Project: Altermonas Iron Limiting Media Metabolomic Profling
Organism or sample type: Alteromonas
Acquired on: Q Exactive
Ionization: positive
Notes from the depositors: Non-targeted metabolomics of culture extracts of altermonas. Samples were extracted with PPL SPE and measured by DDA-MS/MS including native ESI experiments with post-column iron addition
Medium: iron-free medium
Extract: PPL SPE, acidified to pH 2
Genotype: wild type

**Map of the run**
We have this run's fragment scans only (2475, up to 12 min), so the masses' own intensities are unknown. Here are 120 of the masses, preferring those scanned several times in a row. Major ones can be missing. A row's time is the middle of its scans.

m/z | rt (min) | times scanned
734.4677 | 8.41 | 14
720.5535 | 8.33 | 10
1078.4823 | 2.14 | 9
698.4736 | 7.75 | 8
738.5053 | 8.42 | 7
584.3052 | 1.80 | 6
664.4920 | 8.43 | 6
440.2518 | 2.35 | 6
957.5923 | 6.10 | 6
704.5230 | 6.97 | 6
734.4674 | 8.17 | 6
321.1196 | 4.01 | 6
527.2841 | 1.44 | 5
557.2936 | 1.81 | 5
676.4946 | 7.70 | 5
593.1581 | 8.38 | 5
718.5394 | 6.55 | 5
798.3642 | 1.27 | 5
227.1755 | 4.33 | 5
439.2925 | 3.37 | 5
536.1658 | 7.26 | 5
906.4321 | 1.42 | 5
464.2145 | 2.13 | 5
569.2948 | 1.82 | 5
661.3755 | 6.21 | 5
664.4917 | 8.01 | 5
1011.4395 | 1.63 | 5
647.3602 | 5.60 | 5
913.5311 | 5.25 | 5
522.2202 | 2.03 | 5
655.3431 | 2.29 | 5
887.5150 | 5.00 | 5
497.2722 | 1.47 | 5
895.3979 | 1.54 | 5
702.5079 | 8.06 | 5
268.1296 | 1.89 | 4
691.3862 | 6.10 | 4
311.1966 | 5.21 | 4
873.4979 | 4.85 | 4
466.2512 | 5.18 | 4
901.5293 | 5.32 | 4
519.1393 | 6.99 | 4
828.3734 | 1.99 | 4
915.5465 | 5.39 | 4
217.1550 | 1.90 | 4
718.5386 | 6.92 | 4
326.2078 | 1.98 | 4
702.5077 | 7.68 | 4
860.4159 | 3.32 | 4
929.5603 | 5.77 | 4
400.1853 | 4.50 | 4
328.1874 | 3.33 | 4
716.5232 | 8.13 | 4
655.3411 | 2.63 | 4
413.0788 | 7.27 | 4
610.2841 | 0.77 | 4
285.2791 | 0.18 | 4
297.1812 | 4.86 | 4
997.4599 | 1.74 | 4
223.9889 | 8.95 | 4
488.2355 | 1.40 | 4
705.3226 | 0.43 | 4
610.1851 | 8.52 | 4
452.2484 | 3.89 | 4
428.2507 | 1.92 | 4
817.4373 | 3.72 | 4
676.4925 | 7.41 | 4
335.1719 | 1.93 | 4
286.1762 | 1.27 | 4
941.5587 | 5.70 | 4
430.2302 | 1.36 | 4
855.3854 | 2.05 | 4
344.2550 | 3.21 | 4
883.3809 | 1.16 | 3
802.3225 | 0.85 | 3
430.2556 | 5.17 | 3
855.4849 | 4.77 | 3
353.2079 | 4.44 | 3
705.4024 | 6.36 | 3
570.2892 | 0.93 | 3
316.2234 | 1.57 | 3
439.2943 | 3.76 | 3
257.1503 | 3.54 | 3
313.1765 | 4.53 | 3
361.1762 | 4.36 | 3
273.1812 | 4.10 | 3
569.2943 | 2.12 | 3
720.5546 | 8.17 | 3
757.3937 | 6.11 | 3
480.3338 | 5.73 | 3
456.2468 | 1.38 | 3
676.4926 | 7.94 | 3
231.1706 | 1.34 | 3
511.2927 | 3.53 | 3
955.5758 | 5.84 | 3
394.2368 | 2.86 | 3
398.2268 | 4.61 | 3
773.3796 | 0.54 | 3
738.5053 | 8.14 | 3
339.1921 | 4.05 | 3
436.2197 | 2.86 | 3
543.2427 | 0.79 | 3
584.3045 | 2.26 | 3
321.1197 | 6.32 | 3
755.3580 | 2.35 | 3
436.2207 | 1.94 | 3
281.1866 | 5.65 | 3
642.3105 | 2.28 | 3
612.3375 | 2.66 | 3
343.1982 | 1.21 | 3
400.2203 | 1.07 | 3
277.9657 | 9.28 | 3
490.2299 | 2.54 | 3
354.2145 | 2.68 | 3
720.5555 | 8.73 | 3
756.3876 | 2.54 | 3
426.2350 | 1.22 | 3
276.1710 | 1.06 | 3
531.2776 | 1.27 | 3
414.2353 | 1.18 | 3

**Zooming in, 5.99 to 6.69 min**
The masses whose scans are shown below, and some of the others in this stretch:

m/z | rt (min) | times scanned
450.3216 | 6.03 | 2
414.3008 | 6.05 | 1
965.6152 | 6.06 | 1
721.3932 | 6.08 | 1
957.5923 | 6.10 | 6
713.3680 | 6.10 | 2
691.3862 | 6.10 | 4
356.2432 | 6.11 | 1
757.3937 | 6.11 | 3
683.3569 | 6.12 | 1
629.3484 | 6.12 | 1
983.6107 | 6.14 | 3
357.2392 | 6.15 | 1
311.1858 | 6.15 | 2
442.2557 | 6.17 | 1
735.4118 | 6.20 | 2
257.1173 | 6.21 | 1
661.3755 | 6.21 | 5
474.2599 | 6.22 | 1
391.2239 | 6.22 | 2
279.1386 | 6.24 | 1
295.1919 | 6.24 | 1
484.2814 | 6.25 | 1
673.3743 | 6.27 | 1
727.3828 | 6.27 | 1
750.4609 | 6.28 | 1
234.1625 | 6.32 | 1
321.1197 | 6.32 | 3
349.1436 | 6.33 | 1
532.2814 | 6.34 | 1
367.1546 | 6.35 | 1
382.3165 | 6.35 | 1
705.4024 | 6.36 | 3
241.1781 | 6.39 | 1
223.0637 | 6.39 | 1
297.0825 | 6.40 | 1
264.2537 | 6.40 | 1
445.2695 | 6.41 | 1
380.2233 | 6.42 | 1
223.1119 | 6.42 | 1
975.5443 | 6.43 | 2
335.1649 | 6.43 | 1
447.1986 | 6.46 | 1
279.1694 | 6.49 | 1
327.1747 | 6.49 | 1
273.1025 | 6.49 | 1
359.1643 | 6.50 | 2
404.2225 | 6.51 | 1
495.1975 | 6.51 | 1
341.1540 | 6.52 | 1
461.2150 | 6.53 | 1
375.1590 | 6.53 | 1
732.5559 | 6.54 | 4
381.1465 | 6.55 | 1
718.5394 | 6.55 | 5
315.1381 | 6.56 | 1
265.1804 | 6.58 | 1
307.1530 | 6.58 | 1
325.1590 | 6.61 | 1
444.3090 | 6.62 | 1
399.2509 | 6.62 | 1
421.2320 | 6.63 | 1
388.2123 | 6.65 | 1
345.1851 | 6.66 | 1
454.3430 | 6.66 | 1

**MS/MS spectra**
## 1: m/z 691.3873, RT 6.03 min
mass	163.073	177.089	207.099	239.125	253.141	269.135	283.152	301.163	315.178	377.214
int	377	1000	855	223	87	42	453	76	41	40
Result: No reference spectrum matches. Formula: undetermined.

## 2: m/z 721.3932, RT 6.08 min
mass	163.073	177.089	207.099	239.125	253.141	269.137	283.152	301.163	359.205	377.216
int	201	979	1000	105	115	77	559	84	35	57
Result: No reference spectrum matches. Tentative formulas, best first: C40H58NaO10+, score 0.08.

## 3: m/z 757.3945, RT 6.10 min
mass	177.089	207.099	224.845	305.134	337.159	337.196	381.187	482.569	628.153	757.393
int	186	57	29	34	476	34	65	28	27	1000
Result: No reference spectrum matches. Tentative formulas, best first: C43H58NaO10+, score 0.12.

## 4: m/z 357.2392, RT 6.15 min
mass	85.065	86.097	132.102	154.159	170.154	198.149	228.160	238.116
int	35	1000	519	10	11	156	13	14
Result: Ion C18H33N2O5+, likely [M+H]+ of C18H32N2O5; structure open. Likely class: Carboxylic acids and derivatives.
Annotated peaks:
  m/z 198.149 C11H20NO2+
  m/z 132.102 C6H14NO2+
  m/z 86.097 C5H12N+

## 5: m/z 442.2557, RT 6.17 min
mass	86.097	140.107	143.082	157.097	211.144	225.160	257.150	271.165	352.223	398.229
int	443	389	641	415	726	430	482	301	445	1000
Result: Ion formula C21H36N3O7+; adduct and structure open.
Annotated peaks:
  m/z 398.229 C19H32N3O6+ loss of C2H4O
  m/z 352.223 C18H30N3O4+ loss of C3H6O3
  m/z 271.165 C13H23N2O4+
  m/z 257.150 C12H21N2O4+
  m/z 225.160 C12H21N2O2+
  m/z 211.144 C11H19N2O2+
  m/z 157.097 C7H13N2O2+
  m/z 143.082 C6H11N2O2+
  m/z 140.107 C8H14NO+
  m/z 86.097 C5H12N+

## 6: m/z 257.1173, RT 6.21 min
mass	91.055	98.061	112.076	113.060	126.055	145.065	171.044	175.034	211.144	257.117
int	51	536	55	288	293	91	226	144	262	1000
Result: Ion C16H17O3+, likely [M+H]+ of C16H16O3; structure open.

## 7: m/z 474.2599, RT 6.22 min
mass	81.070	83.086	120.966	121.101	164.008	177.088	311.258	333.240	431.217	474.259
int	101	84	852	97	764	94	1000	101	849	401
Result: Ion C21H42NNaO7P+, likely [M+Na]+ of C21H42NO7P; structure open. Likely class: Glycerophospholipids.
Annotated peaks:
  m/z 474.259 precursor
  m/z 431.217 C19H37NaO7P+ loss of C2H5N
  m/z 333.240 C19H34NaO3+
  m/z 311.258 C19H35O3+
  m/z 177.088 C9H14NaO2+
  m/z 164.008 C2H8NNaO4P+
  m/z 121.101 C9H13+
  m/z 83.086 C6H11+
  m/z 81.070 C6H9+

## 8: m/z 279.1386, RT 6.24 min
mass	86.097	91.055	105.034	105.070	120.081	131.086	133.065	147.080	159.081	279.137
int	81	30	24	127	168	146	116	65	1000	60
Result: Formula only (level 4): ion C19H19O2+; adduct uncertain.
Annotated peaks:
  m/z 279.137 precursor
  m/z 159.081 C11H11O+
  m/z 147.080 C10H11O+
  m/z 133.065 C9H9O+
  m/z 131.086 C10H11+
  m/z 105.070 C8H9+

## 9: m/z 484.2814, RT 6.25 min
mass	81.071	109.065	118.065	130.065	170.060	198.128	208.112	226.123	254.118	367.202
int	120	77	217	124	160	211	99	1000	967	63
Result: Ion C27H38N3O5+, likely [M+H]+ of C27H37N3O5; structure open. Likely class: Carboxylic acids and derivatives.
Annotated peaks:
  m/z 367.202 C22H27N2O3+
  m/z 254.118 C16H16NO2+
  m/z 226.123 C15H16NO+
  m/z 208.112 C15H14N+
  m/z 198.128 C14H16N+
  m/z 170.060 C11H8NO+
  m/z 130.065 C9H8N+
  m/z 118.065 C8H8N+
  m/z 109.065 C7H9O+
  m/z 81.071 C6H9+

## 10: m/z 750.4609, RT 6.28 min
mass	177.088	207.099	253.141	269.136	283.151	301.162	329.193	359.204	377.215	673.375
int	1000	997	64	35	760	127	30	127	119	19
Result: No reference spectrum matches. Tentative formulas, best first: C35H69NNaO14+, score 0.15.

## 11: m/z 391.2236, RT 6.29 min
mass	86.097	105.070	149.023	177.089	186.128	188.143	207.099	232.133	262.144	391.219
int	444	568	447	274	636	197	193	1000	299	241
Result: Best formula C21H30N2O5 as [M+H]+; not identified further.
Annotated peaks:
  m/z 391.219 precursor
  m/z 262.144 C15H20NO3+
  m/z 232.133 C14H18NO2+
  m/z 188.143 C13H18N+
  m/z 186.128 C13H16N+
  m/z 149.023 C8H5O3+
  m/z 105.070 C8H9+
  m/z 86.097 C5H12N+

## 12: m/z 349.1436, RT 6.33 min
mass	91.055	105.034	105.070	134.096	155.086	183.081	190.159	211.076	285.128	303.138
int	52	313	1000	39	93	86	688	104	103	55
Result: Ion formula C22H21O4+; adduct and structure open.
Annotated peaks:
  m/z 303.138 C21H19O2+ loss of CH2O2
  m/z 285.128 C21H17O+ loss of CH2O2 + H2O
  m/z 211.076 C14H11O2+
  m/z 183.081 C13H11O+
  m/z 155.086 C12H11+
  m/z 105.070 C8H9+
  m/z 105.034 C7H5O+
  m/z 91.055 C7H7+

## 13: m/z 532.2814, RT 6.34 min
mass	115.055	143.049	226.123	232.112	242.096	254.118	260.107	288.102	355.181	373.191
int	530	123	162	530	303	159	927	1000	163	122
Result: Ion formula probably C31H38N3O5+.
Annotated peaks:
  m/z 373.191 C24H25N2O2+
  m/z 355.181 C24H23N2O+
  m/z 288.102 C19H14NO2+
  m/z 260.107 C18H14NO+
  m/z 254.118 C16H16NO2+
  m/z 242.096 C18H12N+
  m/z 232.112 C17H14N+
  m/z 226.123 C15H16NO+
  m/z 143.049 C10H7O+
  m/z 115.055 C9H7+

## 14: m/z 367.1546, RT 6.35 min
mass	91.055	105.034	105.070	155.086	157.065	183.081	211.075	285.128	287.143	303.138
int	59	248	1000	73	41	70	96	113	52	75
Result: Ion formula probably C22H23O5+.
Annotated peaks:
  m/z 303.138 C21H19O2+ loss of CH2O2 + H2O
  m/z 287.143 C21H19O+ loss of CH4O4
  m/z 285.128 C21H17O+
  m/z 211.075 C14H11O2+
  m/z 183.081 C13H11O+
  m/z 157.065 C11H9O+
  m/z 155.086 C12H11+
  m/z 105.070 C8H9+
  m/z 105.034 C7H5O+
  m/z 91.055 C7H7+

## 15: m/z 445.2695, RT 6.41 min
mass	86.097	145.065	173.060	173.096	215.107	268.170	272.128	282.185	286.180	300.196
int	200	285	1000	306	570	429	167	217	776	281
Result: Ion formula C25H37N2O5+; adduct and structure open.
Annotated peaks:
  m/z 300.196 C19H26NO2+
  m/z 286.180 C18H24NO2+
  m/z 282.185 C19H24NO+
  m/z 272.128 C16H18NO3+
  m/z 268.170 C18H22NO+
  m/z 215.107 C14H15O2+
  m/z 173.096 C12H13O+
  m/z 173.060 C11H9O2+
  m/z 145.065 C10H9O+
  m/z 86.097 C5H12N+

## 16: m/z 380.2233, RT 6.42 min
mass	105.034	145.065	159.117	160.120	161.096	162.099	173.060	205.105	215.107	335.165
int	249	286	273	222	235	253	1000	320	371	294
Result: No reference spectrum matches. Formula: undetermined. Losses from the precursor: C2H7N to 335.165. By mass alone: 159.117 C12H15+.

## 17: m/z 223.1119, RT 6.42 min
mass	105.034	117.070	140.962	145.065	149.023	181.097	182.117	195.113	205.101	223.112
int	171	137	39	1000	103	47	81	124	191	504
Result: Ion formula C16H15O+; adduct and structure open.
Annotated peaks:
  m/z 223.112 precursor
  m/z 205.101 C16H13+ loss of H2O
  m/z 145.065 C10H9O+ loss of C6H6
  m/z 117.070 C9H9+
  m/z 105.034 C7H5O+

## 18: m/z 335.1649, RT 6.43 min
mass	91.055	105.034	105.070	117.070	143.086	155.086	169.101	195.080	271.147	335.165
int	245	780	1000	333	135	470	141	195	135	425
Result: Ion formula C22H23O3+; adduct and structure open.
Annotated peaks:
  m/z 335.165 precursor
  m/z 195.080 C14H11O+
  m/z 169.101 C13H13+
  m/z 155.086 C12H11+
  m/z 143.086 C11H11+
  m/z 117.070 C9H9+
  m/z 105.070 C8H9+
  m/z 105.034 C7H5O+
  m/z 91.055 C7H7+

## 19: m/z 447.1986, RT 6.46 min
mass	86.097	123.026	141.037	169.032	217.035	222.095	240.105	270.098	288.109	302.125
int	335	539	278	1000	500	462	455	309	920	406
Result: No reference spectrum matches. Tentative formulas, best first: C20H35N2O5S2+, score 0.13. By mass alone: 86.097 C5H12N+. Commonly read as 86.097 (leucine or isoleucine immonium), though other structures fit.

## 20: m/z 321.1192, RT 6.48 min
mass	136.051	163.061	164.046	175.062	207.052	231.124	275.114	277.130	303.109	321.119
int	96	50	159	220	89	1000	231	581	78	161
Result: Ion C14H17N4O5+, likely [M+H]+ of C14H16N4O5; structure open. Likely class: Carboxylic acids and derivatives.
Annotated peaks:
  m/z 321.119 precursor
  m/z 303.109 C14H15N4O4+ loss of H2O
  m/z 277.130 C13H17N4O3+ loss of CO2
  m/z 275.114 C13H15N4O3+ loss of CH2O2
  m/z 231.124 C12H15N4O+ loss of C2H2O4
  m/z 207.052 C8H7N4O3+
  m/z 175.062 C8H7N4O+
  m/z 164.046 C7H6N3O2+
  m/z 163.061 C7H7N4O+
  m/z 136.051 C6H6N3O+

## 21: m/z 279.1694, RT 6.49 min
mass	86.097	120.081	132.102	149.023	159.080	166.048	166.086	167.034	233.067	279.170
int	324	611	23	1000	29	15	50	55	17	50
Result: Ion C15H23N2O3+, likely [M+H]+ of C15H22N2O3; structure open. Likely class: Carboxylic acids and derivatives.
Annotated peaks:
  m/z 279.170 precursor
  m/z 166.086 C9H12NO2+
  m/z 149.023 C8H5O3+
  m/z 120.081 C8H10N+
  m/z 86.097 C5H12N+
Structure candidates for C15H22N2O3 [M+H]+, most likely first:
  H-Leu-Phe-OH, CC(C)CC(N)C(=O)NC(Cc1ccccc1)C(=O)O 0.05
  H-Phe-Leu-OH, CC(C)CC(NC(=O)C(N)Cc1ccccc1)C(=O)O 0.05
  something else 0.90

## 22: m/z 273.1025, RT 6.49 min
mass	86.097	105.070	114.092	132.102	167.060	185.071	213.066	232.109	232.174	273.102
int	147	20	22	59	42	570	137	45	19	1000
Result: Tentatively phenyl(9H-pyrido[3,4-b]indol-1-yl)methanone, O=C(c1ccccc1)c1nccc2c1[nH]c1ccccc12 (C18H12N2O, [M+H]+).
Annotated peaks:
  m/z 273.102 precursor
  m/z 185.071 C11H9N2O+ loss of C7H4
  m/z 167.060 C11H7N2+
Structure candidates for C18H12N2O [M+H]+, most likely first:
  phenyl(9H-pyrido[3,4-b]indol-1-yl)methanone, O=C(c1ccccc1)c1nccc2c1[nH]c1ccccc12 0.65
  something else 0.35

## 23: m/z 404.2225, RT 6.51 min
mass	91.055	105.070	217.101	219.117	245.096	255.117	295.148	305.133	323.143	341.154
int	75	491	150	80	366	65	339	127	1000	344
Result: Ion C26H30NO3+, likely [M+NH4]+ of C26H26O3; structure open.
Annotated peaks:
  m/z 341.154 C24H21O2+
  m/z 323.143 C24H19O+
  m/z 305.133 C24H17+
  m/z 295.148 C23H19+
  m/z 255.117 C20H15+
  m/z 245.096 C18H13O+
  m/z 219.117 C17H15+
  m/z 217.101 C17H13+
  m/z 105.070 C8H9+
  m/z 91.055 C7H7+

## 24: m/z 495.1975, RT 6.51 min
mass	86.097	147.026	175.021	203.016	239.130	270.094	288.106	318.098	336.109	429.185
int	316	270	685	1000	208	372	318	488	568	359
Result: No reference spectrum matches. Tentative formulas, best first: C24H35N2O5S2+, score 0.10. By mass alone: 86.097 C5H12N+. Commonly read as 86.097 (leucine or isoleucine immonium), though other structures fit.

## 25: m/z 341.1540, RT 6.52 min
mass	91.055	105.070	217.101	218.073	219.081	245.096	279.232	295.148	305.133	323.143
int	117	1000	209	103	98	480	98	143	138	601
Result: Ion formula C24H21O2+; adduct and structure open.
Annotated peaks:
  m/z 323.143 C24H19O+ loss of H2O
  m/z 305.133 C24H17+ loss of 2 H2O
  m/z 295.148 C23H19+ loss of CH2O2
  m/z 245.096 C18H13O+ loss of C6H8O
  m/z 219.081 C16H11O+
  m/z 218.073 C16H10O+•
  m/z 217.101 C17H13+
  m/z 105.070 C8H9+
  m/z 91.055 C7H7+

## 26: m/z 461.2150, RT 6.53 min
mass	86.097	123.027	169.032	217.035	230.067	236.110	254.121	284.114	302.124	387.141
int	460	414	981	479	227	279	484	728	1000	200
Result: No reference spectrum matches. Tentative formulas, best first: C21H37N2O5S2+, score 0.22. By mass alone: 86.097 C5H12N+. Commonly read as 86.097 (leucine or isoleucine immonium), though other structures fit.

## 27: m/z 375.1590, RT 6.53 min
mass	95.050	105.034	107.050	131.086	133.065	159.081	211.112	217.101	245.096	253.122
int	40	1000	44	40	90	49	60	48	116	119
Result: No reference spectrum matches. Tentative formulas, best first: C24H23O4+, score 0.82. Under C24H23O4+: peaks explained: 253.122 C17H17O2+, 245.096 C18H13O+, 217.101 C17H13+, 211.112 C15H15O+, 159.081 C11H11O+, 133.065 C9H9O+, 131.086 C10H11+, 107.050 C7H7O+, 105.034 C7H5O+, 95.050 C6H7O+.

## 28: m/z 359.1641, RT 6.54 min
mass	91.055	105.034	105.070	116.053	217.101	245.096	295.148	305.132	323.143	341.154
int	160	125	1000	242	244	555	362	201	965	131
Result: Ion C24H23O3+, likely [M+H]+ of C24H22O3; structure open.
Annotated peaks:
  m/z 341.154 C24H21O2+ loss of H2O
  m/z 323.143 C24H19O+ loss of 2 H2O
  m/z 305.132 C24H17+ loss of 3 H2O
  m/z 295.148 C23H19+ loss of CH2O2 + H2O
  m/z 245.096 C18H13O+
  m/z 217.101 C17H13+
  m/z 105.070 C8H9+
  m/z 105.034 C7H5O+
  m/z 91.055 C7H7+

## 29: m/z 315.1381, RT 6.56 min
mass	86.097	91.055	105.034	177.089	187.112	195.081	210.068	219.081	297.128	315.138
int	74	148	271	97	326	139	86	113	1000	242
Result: Ion C22H19O2+, likely [M+H]+ of C22H18O2; structure open.
Annotated peaks:
  m/z 315.138 precursor
  m/z 297.128 C22H17O+ loss of H2O
  m/z 219.081 C16H11O+ loss of C6H8O
  m/z 195.081 C14H11O+
  m/z 105.034 C7H5O+
  m/z 91.055 C7H7+

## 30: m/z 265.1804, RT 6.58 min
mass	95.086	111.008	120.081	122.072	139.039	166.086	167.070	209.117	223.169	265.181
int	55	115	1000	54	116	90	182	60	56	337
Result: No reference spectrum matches. Formula: undetermined. By mass alone: 139.039 C7H7O3+, 111.008 C5H3O3+, 95.086 C7H11+.

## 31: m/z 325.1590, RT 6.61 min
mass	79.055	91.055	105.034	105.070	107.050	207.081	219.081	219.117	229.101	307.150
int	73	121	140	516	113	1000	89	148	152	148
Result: Ion formula C24H21O+; adduct and structure open.
Annotated peaks:
  m/z 229.101 C18H13+ loss of C6H8O
  m/z 219.117 C17H15+
  m/z 219.081 C16H11O+
  m/z 207.081 C15H11O+
  m/z 107.050 C7H7O+
  m/z 105.070 C8H9+
  m/z 105.034 C7H5O+
  m/z 91.055 C7H7+
  m/z 79.055 C6H7+

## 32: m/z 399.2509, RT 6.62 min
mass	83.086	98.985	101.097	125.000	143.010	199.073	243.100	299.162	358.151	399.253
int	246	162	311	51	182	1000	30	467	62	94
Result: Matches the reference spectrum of Tri(butoxyethyl)phosphate. Formula C18H39O7P, ion [M+H]+, structure CCCCOCCOP(=O)(OCCOCCCC)OCCOCCCC. Compound class: Organic acids and derivatives / Organic phosphoric acids and derivatives.
Annotated peaks:
  m/z 399.253 precursor
  m/z 299.162 C12H28O6P+ (piece *OP(=O)(OCCOCCCC)OCCOCCCC)
  m/z 243.100 C8H20O6P+
  m/z 199.073 C6H16O5P+
  m/z 143.010 C2H8O5P+
  m/z 125.000 C2H6O4P+
  m/z 101.097 C6H13O+ (piece *CCOCCCC)
  m/z 98.985 H4O4P+
  m/z 83.086 C6H11+

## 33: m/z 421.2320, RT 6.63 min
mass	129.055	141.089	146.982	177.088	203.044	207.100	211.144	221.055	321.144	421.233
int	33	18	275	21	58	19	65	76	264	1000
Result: Comes out with scan 32, and the two masses fit one molecule, C18H39O7P, as [M+H]+ there and [M+Na]+ here. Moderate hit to Tri(butoxyethyl)phosphate, CCCCOCCOP(=O)(OCCOCCCC)OCCOCCCC; C18H39O7P as [M+Na]+. The formula is firmer than the structure. Belongs to Organic acids and derivatives > Organic phosphoric acids and derivatives.
Annotated peaks:
  m/z 421.233 precursor
  m/z 321.144 C12H27NaO6P+
  m/z 221.055 C6H15NaO5P+
  m/z 203.044 C6H13NaO4P+
  m/z 146.982 C2H5NaO4P+
  m/z 141.089 C6H14NaO2+

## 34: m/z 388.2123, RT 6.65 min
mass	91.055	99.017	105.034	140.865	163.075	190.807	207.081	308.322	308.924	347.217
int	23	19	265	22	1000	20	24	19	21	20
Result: Ion formula C22H30NO5+; adduct and structure open.
Annotated peaks:
  m/z 163.075 C10H11O2+
  m/z 105.034 C7H5O+

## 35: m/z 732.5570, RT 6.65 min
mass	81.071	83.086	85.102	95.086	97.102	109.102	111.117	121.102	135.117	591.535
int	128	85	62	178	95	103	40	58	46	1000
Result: Fragments are those of a phosphatidylethanolamine. Mass fits PE 35:1, C40H78NO8P, as [M+H]+.
Annotated peaks:
  m/z 591.535 C38H71O4+
  m/z 135.117 C10H15+
  m/z 121.102 C9H13+
  m/z 111.117 C8H15+
  m/z 109.102 C8H13+
  m/z 97.102 C7H13+
  m/z 95.086 C7H11+
  m/z 85.102 C6H13+
  m/z 83.086 C6H11+
  m/z 81.071 C6H9+

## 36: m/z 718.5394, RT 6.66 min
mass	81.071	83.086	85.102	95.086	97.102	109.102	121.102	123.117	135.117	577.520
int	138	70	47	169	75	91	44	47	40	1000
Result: Level 3: PE 34:1 | C39H76NO8P | [M+H]+.
Annotated peaks:
  m/z 577.520 C37H69O4+
  m/z 135.117 C10H15+
  m/z 123.117 C9H15+
  m/z 121.102 C9H13+
  m/z 109.102 C8H13+
  m/z 97.102 C7H13+
  m/z 95.086 C7H11+
  m/z 85.102 C6H13+
  m/z 83.086 C6H11+
  m/z 81.071 C6H9+

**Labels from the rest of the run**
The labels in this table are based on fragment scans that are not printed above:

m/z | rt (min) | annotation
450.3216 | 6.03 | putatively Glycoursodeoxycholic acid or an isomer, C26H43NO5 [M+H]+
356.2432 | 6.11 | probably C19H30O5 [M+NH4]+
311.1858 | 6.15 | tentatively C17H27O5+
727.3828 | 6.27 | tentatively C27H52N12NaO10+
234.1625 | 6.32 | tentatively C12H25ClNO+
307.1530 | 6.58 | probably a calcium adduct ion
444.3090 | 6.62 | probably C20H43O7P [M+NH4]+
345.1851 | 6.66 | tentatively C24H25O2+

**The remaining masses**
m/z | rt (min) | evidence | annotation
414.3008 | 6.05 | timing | probably [M+H-2H2O]+ of the molecule that gives 450.3216 (putatively Glycoursodeoxycholic acid or an isomer)
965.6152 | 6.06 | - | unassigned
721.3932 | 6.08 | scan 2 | unassigned
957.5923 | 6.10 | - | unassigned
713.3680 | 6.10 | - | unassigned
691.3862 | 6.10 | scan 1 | unassigned
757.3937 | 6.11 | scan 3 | unassigned
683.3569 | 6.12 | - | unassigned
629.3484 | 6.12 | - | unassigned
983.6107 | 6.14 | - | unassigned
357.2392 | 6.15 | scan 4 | probably C18H32N2O5 [M+H]+
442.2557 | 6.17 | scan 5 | C21H36N3O7+
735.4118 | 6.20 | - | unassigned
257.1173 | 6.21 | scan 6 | probably C16H16O3 [M+H]+
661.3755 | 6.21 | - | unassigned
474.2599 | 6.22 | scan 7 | probably C21H42NO7P [M+Na]+
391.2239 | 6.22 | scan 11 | probably C21H30N2O5 [M+H]+
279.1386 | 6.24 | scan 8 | C19H19O2+
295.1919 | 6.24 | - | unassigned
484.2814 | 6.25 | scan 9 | probably C27H37N3O5 [M+H]+
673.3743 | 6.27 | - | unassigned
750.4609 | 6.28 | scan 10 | unassigned
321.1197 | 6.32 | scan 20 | probably C14H16N4O5 [M+H]+
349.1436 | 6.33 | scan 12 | C22H21O4+
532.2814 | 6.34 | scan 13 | tentatively C31H38N3O5+
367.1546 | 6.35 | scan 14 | tentatively C22H23O5+
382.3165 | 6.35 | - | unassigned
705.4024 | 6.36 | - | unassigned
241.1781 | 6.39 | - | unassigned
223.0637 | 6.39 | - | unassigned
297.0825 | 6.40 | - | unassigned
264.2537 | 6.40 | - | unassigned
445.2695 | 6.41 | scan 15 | C25H37N2O5+
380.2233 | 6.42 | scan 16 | unassigned
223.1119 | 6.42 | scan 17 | C16H15O+
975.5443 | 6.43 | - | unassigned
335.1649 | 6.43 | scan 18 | C22H23O3+
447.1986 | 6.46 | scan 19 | unassigned
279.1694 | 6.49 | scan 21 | probably C15H22N2O3 [M+H]+
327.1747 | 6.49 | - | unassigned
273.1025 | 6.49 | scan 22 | tentatively phenyl(9H-pyrido[3,4-b]indol-1-yl)methanone, C18H12N2O [M+H]+
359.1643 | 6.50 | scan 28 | probably C24H22O3 [M+H]+
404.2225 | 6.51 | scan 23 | probably C26H26O3 [M+NH4]+
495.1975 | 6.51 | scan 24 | unassigned
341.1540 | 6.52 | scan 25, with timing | probably [M+H-H2O]+ of the molecule that gives 359.1643 (C24H22O3)
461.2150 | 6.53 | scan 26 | unassigned
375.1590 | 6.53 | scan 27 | unassigned
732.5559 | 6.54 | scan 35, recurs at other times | PE 35:1, C40H78NO8P [M+H]+ (perhaps background, or a peak's tail)
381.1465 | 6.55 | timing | probably [M+Na]+ of the molecule that gives 359.1643 (C24H22O3)
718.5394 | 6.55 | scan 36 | PE 34:1, C39H76NO8P [M+H]+
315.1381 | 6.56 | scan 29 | probably C22H18O2 [M+H]+
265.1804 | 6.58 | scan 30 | unassigned
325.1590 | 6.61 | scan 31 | C24H21O+
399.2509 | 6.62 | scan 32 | putatively Tri(butoxyethyl)phosphate, C18H39O7P [M+H]+, usually a lab contaminant
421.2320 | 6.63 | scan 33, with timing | probably [M+Na]+ of the molecule that gives 399.2509 (putatively Tri(butoxyethyl)phosphate), usually a lab contaminant
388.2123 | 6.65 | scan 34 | C22H30NO5+
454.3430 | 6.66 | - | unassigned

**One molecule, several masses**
- At 6.03 min, 2 masses probably come from one molecule, putatively Glycoursodeoxycholic acid or an isomer (C26H43NO5): 450.3216 [M+H]+ and 414.3008 [M+H-2H2O]+.
- At 6.50 min, 3 masses probably come from one molecule, C24H22O3: 359.1643 [M+H]+, 381.1465 [M+Na]+ and 341.1540 [M+H-H2O]+.
- At 6.62 min, 2 masses probably come from one molecule, putatively Tri(butoxyethyl)phosphate (C18H39O7P), usually a lab contaminant: 399.2509 [M+H]+ and 421.2320 [M+Na]+.